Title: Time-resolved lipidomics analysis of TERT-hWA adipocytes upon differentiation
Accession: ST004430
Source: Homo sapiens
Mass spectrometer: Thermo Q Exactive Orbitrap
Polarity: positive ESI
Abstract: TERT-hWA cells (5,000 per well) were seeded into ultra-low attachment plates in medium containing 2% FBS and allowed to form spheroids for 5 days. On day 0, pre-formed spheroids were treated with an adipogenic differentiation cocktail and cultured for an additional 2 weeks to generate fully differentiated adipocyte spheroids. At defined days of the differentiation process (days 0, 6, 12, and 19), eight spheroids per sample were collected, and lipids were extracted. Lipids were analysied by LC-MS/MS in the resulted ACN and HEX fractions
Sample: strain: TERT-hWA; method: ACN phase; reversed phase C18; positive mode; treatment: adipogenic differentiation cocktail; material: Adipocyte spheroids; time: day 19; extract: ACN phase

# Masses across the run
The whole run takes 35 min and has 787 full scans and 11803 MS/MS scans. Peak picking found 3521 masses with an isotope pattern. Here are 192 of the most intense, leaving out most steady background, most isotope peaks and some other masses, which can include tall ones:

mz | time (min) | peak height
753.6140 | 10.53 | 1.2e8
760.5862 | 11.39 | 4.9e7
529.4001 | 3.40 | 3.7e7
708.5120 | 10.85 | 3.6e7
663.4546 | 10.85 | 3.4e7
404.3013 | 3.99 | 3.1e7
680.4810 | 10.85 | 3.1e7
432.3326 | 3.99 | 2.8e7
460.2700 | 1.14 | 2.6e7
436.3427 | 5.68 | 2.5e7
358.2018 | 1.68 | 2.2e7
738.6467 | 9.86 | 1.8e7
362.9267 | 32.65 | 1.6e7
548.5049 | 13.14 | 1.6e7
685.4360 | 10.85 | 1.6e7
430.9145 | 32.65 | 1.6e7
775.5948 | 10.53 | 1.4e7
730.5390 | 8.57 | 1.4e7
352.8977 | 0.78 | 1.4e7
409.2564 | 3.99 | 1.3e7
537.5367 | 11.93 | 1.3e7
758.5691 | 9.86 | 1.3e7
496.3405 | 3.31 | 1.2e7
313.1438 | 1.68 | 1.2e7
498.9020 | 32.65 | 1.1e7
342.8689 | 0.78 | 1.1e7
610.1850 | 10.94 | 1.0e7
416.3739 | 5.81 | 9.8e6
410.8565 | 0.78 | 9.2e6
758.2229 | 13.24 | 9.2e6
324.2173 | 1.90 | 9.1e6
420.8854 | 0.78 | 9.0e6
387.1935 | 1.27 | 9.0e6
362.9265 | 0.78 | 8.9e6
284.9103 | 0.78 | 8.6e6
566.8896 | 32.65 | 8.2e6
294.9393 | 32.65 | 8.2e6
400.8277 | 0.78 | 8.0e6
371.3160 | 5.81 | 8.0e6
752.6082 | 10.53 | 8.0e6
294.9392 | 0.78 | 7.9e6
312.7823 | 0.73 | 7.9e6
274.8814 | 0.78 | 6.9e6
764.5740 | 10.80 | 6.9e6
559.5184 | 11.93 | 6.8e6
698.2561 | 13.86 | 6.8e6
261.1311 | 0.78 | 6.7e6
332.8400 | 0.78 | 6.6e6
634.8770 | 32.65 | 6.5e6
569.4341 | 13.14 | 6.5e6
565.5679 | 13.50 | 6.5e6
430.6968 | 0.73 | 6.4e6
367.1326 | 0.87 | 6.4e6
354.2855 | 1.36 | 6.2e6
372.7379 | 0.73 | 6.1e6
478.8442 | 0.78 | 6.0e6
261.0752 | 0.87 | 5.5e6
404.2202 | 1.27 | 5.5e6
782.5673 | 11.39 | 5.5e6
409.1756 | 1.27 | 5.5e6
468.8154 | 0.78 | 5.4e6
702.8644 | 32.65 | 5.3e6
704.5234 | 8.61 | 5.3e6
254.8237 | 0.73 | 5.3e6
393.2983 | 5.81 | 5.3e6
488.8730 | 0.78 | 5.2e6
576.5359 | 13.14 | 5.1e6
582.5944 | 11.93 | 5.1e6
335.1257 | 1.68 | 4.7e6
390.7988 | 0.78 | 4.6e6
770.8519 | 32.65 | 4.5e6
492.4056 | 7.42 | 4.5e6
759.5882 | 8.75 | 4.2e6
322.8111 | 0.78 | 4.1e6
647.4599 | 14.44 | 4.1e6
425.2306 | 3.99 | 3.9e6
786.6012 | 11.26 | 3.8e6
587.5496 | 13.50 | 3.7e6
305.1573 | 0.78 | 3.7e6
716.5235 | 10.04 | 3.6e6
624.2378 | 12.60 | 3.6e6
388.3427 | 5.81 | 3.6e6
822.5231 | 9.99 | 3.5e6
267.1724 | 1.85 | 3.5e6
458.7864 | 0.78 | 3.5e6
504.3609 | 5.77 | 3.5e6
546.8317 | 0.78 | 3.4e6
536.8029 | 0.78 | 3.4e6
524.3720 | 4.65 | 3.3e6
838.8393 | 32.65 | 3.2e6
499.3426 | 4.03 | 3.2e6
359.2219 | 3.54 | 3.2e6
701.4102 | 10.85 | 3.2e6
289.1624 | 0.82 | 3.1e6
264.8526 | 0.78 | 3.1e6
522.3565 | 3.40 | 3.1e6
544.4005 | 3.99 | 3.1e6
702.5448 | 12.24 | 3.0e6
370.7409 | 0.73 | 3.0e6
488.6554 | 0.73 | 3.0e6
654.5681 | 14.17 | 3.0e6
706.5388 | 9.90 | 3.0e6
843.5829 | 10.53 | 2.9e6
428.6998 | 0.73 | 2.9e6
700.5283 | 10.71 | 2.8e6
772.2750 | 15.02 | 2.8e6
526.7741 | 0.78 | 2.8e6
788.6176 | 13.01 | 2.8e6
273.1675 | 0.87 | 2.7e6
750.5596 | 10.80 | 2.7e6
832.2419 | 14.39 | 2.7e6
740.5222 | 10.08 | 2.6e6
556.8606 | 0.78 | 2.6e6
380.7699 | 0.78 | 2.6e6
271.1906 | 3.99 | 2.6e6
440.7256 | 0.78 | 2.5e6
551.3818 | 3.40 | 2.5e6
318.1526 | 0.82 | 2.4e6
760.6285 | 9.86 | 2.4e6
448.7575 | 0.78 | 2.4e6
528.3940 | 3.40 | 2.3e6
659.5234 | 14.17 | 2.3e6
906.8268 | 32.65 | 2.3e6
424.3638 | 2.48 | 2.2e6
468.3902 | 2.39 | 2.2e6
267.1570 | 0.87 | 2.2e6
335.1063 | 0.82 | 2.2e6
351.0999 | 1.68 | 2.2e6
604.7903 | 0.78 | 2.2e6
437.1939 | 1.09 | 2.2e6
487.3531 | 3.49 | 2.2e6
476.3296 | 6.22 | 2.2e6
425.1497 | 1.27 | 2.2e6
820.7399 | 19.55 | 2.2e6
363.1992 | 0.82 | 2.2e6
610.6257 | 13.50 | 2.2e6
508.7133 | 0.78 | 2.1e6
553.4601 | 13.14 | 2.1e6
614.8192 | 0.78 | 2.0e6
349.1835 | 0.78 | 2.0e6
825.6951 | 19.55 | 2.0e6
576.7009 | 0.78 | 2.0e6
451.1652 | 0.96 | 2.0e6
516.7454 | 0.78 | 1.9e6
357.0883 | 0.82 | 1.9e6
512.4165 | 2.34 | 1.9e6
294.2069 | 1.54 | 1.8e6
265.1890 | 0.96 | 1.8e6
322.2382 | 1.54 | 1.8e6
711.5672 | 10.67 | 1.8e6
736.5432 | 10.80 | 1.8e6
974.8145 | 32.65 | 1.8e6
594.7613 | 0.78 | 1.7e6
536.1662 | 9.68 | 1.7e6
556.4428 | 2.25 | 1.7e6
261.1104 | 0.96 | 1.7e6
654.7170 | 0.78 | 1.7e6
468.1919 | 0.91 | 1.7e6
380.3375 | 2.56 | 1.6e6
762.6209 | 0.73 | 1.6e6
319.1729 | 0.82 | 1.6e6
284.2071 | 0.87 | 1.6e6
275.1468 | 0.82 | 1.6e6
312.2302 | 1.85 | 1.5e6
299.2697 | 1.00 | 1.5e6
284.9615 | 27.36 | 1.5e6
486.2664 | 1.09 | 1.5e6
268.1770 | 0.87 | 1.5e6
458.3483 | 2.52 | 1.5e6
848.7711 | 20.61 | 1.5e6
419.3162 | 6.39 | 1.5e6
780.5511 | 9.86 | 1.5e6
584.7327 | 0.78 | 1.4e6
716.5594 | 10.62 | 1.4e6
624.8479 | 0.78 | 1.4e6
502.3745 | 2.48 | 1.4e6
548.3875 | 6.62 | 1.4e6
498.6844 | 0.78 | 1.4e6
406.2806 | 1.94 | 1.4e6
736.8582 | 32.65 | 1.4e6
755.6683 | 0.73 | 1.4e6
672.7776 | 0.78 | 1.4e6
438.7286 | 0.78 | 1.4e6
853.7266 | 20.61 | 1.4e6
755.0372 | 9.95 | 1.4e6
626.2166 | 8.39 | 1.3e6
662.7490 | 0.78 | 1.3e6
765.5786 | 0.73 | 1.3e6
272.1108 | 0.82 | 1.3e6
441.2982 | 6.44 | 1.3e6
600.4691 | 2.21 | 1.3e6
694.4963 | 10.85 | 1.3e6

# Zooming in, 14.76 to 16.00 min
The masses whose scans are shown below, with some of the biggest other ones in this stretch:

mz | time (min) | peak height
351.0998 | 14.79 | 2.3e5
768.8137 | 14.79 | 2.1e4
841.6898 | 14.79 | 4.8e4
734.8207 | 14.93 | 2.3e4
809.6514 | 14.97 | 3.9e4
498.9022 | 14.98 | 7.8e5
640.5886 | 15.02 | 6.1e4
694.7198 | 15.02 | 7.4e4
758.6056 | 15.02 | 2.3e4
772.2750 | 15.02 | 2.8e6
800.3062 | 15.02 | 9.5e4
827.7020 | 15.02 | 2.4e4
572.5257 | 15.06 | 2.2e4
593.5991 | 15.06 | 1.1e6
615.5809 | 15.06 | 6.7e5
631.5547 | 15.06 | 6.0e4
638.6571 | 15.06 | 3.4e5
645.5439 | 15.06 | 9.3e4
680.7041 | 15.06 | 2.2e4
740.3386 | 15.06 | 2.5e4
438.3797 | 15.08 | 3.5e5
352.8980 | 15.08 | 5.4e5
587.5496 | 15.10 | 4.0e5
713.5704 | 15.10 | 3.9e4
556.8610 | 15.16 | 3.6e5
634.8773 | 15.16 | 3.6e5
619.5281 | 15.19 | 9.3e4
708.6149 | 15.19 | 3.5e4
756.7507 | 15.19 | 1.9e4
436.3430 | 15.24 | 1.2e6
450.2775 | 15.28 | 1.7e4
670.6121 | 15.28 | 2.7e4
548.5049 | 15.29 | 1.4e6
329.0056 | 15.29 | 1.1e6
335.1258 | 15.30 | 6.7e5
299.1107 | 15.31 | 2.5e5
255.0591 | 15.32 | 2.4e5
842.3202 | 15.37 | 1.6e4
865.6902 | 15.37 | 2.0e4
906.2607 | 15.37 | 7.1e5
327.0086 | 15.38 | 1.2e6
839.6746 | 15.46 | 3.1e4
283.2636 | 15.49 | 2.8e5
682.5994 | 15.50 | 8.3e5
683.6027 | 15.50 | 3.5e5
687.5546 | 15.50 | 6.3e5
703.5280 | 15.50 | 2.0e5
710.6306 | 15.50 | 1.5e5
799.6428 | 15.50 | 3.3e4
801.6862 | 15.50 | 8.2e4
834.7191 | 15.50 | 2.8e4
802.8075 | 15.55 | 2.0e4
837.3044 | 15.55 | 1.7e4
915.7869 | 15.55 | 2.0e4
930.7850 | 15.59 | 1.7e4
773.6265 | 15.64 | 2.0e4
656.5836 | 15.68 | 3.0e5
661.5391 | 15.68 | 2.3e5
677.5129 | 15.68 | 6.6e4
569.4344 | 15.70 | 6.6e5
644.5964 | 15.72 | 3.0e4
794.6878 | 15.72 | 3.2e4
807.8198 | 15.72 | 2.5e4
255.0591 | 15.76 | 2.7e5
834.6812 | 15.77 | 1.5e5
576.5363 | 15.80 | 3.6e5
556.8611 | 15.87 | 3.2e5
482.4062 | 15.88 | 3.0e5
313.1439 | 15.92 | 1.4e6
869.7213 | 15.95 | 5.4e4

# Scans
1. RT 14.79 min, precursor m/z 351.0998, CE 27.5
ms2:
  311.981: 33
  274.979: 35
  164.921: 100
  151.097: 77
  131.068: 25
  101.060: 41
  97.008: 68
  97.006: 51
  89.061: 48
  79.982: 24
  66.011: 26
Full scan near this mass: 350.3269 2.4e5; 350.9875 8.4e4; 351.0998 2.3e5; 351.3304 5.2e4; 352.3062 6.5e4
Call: Ion formula C19H20KO4+; adduct and structure open. This ion alone may not settle the call.

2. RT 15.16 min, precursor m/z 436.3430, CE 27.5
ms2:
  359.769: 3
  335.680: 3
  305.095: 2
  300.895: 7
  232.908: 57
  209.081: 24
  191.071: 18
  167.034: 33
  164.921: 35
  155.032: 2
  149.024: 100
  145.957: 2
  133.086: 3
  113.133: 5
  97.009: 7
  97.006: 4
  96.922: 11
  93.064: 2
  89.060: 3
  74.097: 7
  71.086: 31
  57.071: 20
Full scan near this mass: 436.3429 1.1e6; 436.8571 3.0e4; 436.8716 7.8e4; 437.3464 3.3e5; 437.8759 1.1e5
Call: Tentatively Diisononyl phthalate, CC(C)CCCCCCOC(=O)c1ccccc1C(=O)OCCCCCCC(C)C or a related isomer (C26H42O4, [M+NH4]+). Estimated probability 0.67.
Peak assignments: 57.071 C4H9+ | 71.086 C5H11+ | 113.133 C8H17+ | 149.024 C8H5O3+ | 167.034 C8H7O4+ | 191.071 C11H11O3+ | 209.081 C11H13O4+
Possible structures for C26H42O4 [M+NH4]+ (probability): Diisononyl phthalate, CC(C)CCCCCCOC(=O)c1ccccc1C(=O)OCCCCCCC(C)C (27%) | 3-O-pentadecyl 1-O-propyl benzene-1,3-dicarboxylate, CCCCCCCCCCCCCCCOC(=O)c1cccc(C(=O)OCCC)c1 (3%) | Dinonyl phthalate, CCCCCCCCCOC(=O)c1ccccc1C(=O)OCCCCCCCCC (3%) | Octyl decyl phthalate, CCCCCCCCCCOC(=O)c1ccccc1C(=O)OCCCCCCCC (3%) | not listed (64%)

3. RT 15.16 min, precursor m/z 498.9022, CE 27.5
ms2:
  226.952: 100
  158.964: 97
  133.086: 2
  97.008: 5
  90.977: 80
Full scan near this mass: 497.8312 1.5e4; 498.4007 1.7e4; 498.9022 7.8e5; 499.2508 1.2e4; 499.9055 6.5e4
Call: Likely salt cluster ion. Estimated probability 0.96.

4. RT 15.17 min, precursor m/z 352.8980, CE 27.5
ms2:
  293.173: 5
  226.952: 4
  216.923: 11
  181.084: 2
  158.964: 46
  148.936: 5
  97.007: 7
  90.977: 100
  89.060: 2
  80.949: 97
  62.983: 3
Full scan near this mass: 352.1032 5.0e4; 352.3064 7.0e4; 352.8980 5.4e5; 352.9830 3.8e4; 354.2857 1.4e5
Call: Likely inorganic or metal-containing ion. Estimated probability 0.80.

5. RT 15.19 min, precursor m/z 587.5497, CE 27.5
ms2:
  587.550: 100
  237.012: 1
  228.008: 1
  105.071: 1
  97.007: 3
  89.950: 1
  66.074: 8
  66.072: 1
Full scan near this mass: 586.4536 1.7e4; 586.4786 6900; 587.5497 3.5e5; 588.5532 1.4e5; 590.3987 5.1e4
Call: Ion formula C36H72N2NaO2+; adduct and structure open. This ion alone may not settle the call.

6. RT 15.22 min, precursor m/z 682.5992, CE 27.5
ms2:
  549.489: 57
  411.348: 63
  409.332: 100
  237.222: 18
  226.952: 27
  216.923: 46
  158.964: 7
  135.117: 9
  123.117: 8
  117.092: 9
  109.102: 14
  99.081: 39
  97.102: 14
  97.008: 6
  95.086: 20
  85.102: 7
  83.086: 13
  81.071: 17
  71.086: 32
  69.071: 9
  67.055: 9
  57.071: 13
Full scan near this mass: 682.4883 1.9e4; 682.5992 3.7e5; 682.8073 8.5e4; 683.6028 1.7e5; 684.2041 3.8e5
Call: Lipid: TG 38:1 (C41H76O6, [M+NH4]+).
Peak assignments: 57.071 C4H9+ | 67.055 C5H7+ | 69.071 C5H9+ | 71.086 C5H11+ | 81.071 C6H9+ | 83.086 C6H11+ | 85.102 C6H13+ | 95.086 C7H11+ | 97.102 C7H13+ | 99.081 C6H11O+ | 109.102 C8H13+ | 117.092 C6H13O2+ | 123.117 C9H15+ | 135.117 C10H15+ | 237.222 C16H29O+ | 409.332 C25H45O4+ | 411.348 C25H47O4+ | 549.489 C35H65O4+

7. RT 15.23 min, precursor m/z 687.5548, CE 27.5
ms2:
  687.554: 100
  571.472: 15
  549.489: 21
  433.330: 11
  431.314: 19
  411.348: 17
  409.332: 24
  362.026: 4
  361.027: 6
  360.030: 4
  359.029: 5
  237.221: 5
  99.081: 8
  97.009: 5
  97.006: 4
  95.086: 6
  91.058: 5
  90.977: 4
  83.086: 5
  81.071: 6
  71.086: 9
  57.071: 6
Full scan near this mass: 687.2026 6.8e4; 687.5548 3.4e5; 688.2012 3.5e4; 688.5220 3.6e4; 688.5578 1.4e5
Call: Elutes with scan 6, and together they fit one molecule, C41H76O6, as [M+NH4]+ there and [M+Na]+ here. So this ion is probably C41H76NaO6+.
Peak assignments: 57.071 C4H9+ | 71.086 C5H11+ | 81.071 C6H9+ | 83.086 C6H11+ | 95.086 C7H11+ | 99.081 C6H11O+ | 237.221 C16H29O+ | 409.332 C25H45O4+ | 411.348 C25H47O4+ | 431.314 C25H44NaO4+ | 433.330 C25H46NaO4+ | 549.489 C35H65O4+ | 571.472 C35H64NaO4+ | 687.554 precursor

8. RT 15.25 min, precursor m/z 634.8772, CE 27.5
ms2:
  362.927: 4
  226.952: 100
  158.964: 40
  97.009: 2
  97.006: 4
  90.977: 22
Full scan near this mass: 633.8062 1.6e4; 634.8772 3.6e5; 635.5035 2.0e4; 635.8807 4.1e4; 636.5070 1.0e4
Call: Likely salt cluster ion. Estimated probability 0.80.

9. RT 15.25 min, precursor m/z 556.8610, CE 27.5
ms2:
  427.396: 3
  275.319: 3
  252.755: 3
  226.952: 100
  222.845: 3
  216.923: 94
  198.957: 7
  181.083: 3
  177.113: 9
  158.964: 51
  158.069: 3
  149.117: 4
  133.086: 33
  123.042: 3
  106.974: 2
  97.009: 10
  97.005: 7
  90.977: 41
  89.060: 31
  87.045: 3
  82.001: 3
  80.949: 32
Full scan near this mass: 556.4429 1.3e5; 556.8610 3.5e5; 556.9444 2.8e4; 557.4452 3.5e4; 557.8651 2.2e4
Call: Likely inorganic or metal-containing ion. Estimated probability 0.80.

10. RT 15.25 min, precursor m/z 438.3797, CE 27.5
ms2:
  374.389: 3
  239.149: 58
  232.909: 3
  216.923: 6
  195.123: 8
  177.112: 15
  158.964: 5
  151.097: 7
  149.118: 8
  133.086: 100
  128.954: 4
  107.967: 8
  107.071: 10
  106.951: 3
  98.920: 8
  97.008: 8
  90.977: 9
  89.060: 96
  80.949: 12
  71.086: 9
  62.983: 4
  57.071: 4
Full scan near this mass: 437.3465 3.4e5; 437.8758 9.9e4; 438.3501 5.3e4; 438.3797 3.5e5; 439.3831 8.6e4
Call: Likely formula C23H48O6 ([M+NH4]+, ion C23H52NO6+). Estimated probability 0.87. Likely class: Organooxygen compounds.
Peak assignments: 71.086 C5H11+ | 107.071 C4H11O3+ | 149.118 C7H17O3+ | 151.097 C6H15O4+ | 195.123 C8H19O5+ | 239.149 C10H23O6+
Possible structures for C23H48O6 [M+NH4]+ (probability): 2-[2-[2-[2-(2-tridecoxyethoxy)ethoxy]ethoxy]ethoxy]ethanol, CCCCCCCCCCCCCOCCOCCOCCOCCOCCO (13%) | CCCCCCCCCCCC(C)OCCOCCOCCOCCOCCO (in silico) (8%) | CCCCCCCC(CCCCC)OCCOCCOCCOCCOCCO (3%) | not listed (76%)

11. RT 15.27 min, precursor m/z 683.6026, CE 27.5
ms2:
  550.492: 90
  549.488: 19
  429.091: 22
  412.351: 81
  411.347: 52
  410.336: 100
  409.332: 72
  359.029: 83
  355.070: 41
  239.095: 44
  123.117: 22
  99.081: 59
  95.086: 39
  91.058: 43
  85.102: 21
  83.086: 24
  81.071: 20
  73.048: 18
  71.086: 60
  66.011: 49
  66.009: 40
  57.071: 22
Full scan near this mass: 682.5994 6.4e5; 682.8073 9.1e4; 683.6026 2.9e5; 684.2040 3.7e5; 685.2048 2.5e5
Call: Ion formula C41H80NO6+; adduct and structure open. What was isolated is the M+1 isotope of that ion.

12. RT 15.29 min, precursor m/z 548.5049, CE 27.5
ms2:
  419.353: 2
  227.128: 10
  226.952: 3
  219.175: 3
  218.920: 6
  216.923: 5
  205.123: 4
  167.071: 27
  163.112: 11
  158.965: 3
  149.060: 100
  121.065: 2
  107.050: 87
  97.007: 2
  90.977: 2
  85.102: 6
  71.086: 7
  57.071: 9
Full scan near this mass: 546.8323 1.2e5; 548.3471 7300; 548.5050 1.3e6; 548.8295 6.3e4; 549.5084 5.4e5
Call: [M+NH4]+ of C35H62O3; probably Irganox 1076, CCCCCCCCCCCCCCCCCCOC(=O)CCc1cc(C(C)(C)C)c(O)c(C(C)(C)C)c1 or a near isomer. Estimated probability 0.83.
Peak assignments: 57.071 C4H9+ | 71.086 C5H11+ | 85.102 C6H13+ | 107.050 C7H7O+ | 149.060 C9H9O2+ | 163.112 C11H15O+ | 167.071 C9H11O3+ | 205.123 C13H17O2+

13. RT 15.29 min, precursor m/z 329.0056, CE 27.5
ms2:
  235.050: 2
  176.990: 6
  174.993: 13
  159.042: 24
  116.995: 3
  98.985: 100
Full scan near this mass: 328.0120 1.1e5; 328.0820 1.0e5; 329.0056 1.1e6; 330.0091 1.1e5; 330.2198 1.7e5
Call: Best ion formula, uncertain: C9H19Cl3O4P+. What was isolated is the M+2 isotope of that ion.

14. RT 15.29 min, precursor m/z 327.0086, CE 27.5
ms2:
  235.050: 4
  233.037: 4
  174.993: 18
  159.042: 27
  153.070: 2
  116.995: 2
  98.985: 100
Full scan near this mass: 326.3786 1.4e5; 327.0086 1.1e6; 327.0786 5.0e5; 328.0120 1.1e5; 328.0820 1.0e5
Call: Best ion formula, uncertain: C9H19Cl3O4P+.

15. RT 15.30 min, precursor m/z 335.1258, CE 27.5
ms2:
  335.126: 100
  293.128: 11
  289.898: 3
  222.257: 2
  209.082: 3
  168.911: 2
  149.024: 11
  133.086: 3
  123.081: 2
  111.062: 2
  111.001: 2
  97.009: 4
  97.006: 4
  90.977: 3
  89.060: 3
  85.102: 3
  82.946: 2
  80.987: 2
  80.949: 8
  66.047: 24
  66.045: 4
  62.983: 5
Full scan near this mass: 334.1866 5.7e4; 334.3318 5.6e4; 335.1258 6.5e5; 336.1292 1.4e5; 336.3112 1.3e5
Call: [M+Na]+ of C19H20O4; probably Benzyl butyl phthalate, CCCCOC(=O)c1ccccc1C(=O)OCc1ccccc1 or a near isomer. Estimated probability 0.77. Likely class: Benzene and substituted derivatives. This ion alone may not settle the call.
Peak assignments: 85.102 C6H13+ | 123.081 C8H11O+ | 149.024 C8H5O3+ | 209.082 C11H13O4+ | 335.126 precursor

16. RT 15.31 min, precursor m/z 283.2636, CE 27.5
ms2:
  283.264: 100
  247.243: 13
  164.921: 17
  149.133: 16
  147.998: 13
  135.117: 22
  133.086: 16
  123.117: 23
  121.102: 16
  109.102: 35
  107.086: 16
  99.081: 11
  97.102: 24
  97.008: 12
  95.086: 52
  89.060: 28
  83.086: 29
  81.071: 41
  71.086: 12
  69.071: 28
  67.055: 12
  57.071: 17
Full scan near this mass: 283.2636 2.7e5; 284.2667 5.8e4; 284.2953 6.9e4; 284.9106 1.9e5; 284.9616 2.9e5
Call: Likely formula C18H34O2 ([M+H]+, ion C18H35O2+). Estimated probability 0.79.
Peak assignments: 57.071 C4H9+ | 67.055 C5H7+ | 69.071 C5H9+ | 71.086 C5H11+ | 81.071 C6H9+ | 83.086 C6H11+ | 95.086 C7H11+ | 97.102 C7H13+ | 99.081 C6H11O+ | 107.086 C8H11+ | 109.102 C8H13+ | 121.102 C9H13+ | 123.117 C9H15+ | 135.117 C10H15+ | 149.133 C11H17+ | 247.243 C18H31+ | 283.264 precursor

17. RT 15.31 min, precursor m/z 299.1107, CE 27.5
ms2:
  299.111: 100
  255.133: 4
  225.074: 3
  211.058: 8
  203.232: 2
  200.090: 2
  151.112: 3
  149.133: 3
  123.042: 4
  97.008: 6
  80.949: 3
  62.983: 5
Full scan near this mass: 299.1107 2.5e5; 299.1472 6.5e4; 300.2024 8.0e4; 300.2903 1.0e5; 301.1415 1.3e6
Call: Tentatively Triethyl citrate, CCOC(=O)CC(O)(CC(=O)OCC)C(=O)OCC (C12H20O7, [M+Na]+).

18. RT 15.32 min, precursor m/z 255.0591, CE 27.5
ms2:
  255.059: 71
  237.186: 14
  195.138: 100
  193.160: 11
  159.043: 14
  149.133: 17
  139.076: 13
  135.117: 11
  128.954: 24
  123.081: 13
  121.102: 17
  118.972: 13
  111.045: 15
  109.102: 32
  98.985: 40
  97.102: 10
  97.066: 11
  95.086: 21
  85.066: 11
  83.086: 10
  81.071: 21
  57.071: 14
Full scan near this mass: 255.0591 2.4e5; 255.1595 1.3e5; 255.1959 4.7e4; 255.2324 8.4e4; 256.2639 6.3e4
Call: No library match. Formula: undetermined. The spectrum may be mixed.

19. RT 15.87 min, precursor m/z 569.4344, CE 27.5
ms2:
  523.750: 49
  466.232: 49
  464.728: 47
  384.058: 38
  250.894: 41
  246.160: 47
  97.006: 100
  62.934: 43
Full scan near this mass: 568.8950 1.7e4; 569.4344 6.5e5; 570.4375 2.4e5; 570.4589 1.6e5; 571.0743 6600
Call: Ion formula C35H62KO3+; adduct and structure open. This ion alone may not settle the call. Much of the strong signal is not assigned to this ion.

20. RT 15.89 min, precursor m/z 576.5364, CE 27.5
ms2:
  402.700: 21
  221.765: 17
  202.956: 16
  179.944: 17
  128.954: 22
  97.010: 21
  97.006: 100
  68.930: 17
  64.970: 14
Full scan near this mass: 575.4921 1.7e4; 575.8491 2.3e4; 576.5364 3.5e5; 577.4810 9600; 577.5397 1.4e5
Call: Likely inorganic or metal-containing ion. Estimated probability 0.65.

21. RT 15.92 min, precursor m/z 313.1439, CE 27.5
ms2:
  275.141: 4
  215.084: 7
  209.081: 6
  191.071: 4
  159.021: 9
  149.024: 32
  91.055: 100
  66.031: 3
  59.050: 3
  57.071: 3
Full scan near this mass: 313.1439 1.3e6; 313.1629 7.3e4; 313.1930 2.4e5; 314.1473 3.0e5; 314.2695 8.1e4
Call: [M+H]+ of C19H20O4; probably Benzyl butyl phthalate, CCCCOC(=O)c1ccccc1C(=O)OCc1ccccc1 or a near isomer. Estimated probability 0.83. Likely class: Benzene and substituted derivatives.
Peak assignments: 91.055 C7H7+ | 149.024 C8H5O3+ | 209.081 C11H13O4+

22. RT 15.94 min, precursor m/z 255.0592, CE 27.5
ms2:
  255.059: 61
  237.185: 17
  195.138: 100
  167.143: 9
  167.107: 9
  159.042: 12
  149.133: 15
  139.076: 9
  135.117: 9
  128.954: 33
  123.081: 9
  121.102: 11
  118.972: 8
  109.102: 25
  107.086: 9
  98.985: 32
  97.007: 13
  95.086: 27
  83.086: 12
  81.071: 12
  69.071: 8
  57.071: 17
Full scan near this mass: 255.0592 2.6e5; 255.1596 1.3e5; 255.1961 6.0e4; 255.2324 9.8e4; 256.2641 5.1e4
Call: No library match. Formula: undetermined. The spectrum may be mixed.

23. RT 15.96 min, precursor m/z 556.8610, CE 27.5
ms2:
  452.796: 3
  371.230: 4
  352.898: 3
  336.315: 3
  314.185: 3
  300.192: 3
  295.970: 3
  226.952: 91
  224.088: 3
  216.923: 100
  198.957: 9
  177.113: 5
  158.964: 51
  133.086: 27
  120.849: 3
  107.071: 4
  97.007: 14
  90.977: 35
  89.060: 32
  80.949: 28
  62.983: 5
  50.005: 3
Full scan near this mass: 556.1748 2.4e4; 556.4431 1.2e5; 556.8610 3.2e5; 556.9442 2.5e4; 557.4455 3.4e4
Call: Likely inorganic or metal-containing ion. Estimated probability 0.80.

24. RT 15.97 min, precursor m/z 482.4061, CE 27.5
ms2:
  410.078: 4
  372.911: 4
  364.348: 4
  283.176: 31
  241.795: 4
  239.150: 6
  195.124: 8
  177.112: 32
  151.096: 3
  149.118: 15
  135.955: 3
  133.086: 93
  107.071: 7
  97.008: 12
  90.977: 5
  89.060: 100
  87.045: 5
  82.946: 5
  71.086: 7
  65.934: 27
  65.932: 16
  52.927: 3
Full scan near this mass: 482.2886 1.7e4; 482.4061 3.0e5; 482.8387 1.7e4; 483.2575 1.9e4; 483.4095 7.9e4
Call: Likely formula C25H52O7 ([M+NH4]+, ion C25H56NO7+). Estimated probability 0.88.
Peak assignments: 71.086 C5H11+ | 87.045 C4H7O2+ | 107.071 C4H11O3+ | 149.118 C7H17O3+ | 195.124 C8H19O5+ | 239.150 C10H23O6+ | 283.176 C12H27O7+
Possible structures for C25H52O7 [M+NH4]+ (probability): CCCCCCCCCCCCCOCCOCCOCCOCCOCCOCCO (27%) | CCCCCCCCCCCC(C)OCCOCCOCCOCCOCCOCCO (in silico) (8%) | not listed (65%)

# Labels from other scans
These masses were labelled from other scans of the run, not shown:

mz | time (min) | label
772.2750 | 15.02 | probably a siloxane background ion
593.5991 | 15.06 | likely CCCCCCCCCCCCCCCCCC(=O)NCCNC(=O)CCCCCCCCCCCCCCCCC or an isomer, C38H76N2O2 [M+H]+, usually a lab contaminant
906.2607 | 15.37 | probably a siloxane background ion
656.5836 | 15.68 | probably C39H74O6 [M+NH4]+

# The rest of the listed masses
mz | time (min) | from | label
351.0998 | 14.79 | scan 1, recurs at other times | probably C19H20KO4+ (perhaps background, or a peak's tail)
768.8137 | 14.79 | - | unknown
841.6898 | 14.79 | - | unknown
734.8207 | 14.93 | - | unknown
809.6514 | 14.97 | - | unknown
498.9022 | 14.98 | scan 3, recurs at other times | probably a salt cluster ion (perhaps background, or a peak's tail)
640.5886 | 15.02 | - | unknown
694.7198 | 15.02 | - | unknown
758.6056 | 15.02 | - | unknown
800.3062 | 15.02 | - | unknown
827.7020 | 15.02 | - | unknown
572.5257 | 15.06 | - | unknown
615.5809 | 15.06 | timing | probably [M+Na]+ of the molecule that gives 593.5991 (C38H76N2O2), usually a lab contaminant
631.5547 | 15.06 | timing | probably [M+K]+ of the molecule that gives 593.5991 (C38H76N2O2), usually a lab contaminant
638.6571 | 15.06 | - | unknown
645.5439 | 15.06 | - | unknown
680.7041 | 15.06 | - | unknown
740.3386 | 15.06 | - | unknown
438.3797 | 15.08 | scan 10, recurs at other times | probably C23H48O6 [M+NH4]+ (perhaps background, or a peak's tail)
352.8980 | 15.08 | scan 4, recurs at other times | probably an inorganic or metal-containing ion (perhaps background, or a peak's tail)
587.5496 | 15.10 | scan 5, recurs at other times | probably C36H72N2NaO2+ (perhaps background, or a peak's tail)
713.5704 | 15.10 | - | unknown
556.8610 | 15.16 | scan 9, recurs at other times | probably an inorganic or metal-containing ion (perhaps background, or a peak's tail)
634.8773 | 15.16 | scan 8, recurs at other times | probably a salt cluster ion (perhaps background, or a peak's tail)
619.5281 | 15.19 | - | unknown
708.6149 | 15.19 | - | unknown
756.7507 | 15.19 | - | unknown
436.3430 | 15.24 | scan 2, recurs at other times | tentatively Diisononyl phthalate or an isomer, C26H42O4 [M+NH4]+, usually a lab contaminant (perhaps background, or a peak's tail)
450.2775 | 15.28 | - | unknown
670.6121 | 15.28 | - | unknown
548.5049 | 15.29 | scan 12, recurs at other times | likely Irganox 1076 or an isomer, C35H62O3 [M+NH4]+, usually a lab contaminant (perhaps background, or a peak's tail)
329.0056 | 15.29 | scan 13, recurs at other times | perhaps an isotope peak of C9H19Cl3O4P+ (perhaps background, or a peak's tail)
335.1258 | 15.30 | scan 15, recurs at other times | likely Benzyl butyl phthalate or an isomer, C19H20O4 [M+Na]+, usually a lab contaminant (perhaps background, or a peak's tail)
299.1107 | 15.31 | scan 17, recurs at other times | tentatively Triethyl citrate, C12H20O7 [M+Na]+, usually a lab contaminant (perhaps background, or a peak's tail)
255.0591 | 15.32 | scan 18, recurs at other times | unknown (perhaps background, or a peak's tail)
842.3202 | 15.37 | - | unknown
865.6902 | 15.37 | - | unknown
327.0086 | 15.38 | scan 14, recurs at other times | tentatively C9H19Cl3O4P+ (perhaps background, or a peak's tail)
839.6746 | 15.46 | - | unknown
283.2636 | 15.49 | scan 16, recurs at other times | probably C18H34O2 [M+H]+ (perhaps background, or a peak's tail)
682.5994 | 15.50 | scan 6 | TG 38:1, C41H76O6 [M+NH4]+
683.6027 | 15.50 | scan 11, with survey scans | probably an isotope peak of 682.5994
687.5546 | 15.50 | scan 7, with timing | probably [M+Na]+ of the molecule that gives 682.5994 (TG 38:1)
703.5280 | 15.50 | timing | probably [M+K]+ of the molecule that gives 682.5994 (TG 38:1)
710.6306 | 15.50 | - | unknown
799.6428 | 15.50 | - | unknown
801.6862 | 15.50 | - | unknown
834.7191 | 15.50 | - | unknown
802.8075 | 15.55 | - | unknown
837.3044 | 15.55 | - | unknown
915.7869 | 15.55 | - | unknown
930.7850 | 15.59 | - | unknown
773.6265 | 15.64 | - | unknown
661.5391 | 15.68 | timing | probably [M+Na]+ of the molecule that gives 656.5836 (C39H74O6)
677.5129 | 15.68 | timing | probably [M+K]+ of the molecule that gives 656.5836 (C39H74O6)
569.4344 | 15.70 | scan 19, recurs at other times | probably C35H62KO3+ (the spectrum may be mixed) (perhaps background, or a peak's tail)
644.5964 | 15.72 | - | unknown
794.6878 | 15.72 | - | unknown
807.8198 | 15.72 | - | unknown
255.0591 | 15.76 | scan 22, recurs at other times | unknown (perhaps background, or a peak's tail)
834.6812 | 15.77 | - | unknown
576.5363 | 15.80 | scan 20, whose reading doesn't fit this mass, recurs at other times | unknown (perhaps background, or a peak's tail)
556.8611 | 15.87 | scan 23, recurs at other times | probably an inorganic or metal-containing ion (perhaps background, or a peak's tail)
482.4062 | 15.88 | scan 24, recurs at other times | probably C25H52O7 [M+NH4]+ (perhaps background, or a peak's tail)
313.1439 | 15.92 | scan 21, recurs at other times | likely Benzyl butyl phthalate or an isomer, C19H20O4 [M+H]+, usually a lab contaminant (perhaps background, or a peak's tail)
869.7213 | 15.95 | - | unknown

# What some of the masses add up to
- At 15.06 min, 3 masses probably come from one molecule, likely CCCCCCCCCCCCCCCCCC(=O)NCCNC(=O)CCCCCCCCCCCCCCCCC or an isomer (C38H76N2O2), usually a lab contaminant: 593.5991 [M+H]+, 615.5809 [M+Na]+ and 631.5547 [M+K]+.
- At 15.50 min, 3 masses probably come from one molecule, TG 38:1 (C41H76O6): 682.5994 [M+NH4]+, 687.5546 [M+Na]+ and 703.5280 [M+K]+.
- At 15.68 min, 3 masses probably come from one molecule, C39H74O6: 656.5836 [M+NH4]+, 661.5391 [M+Na]+ and 677.5129 [M+K]+.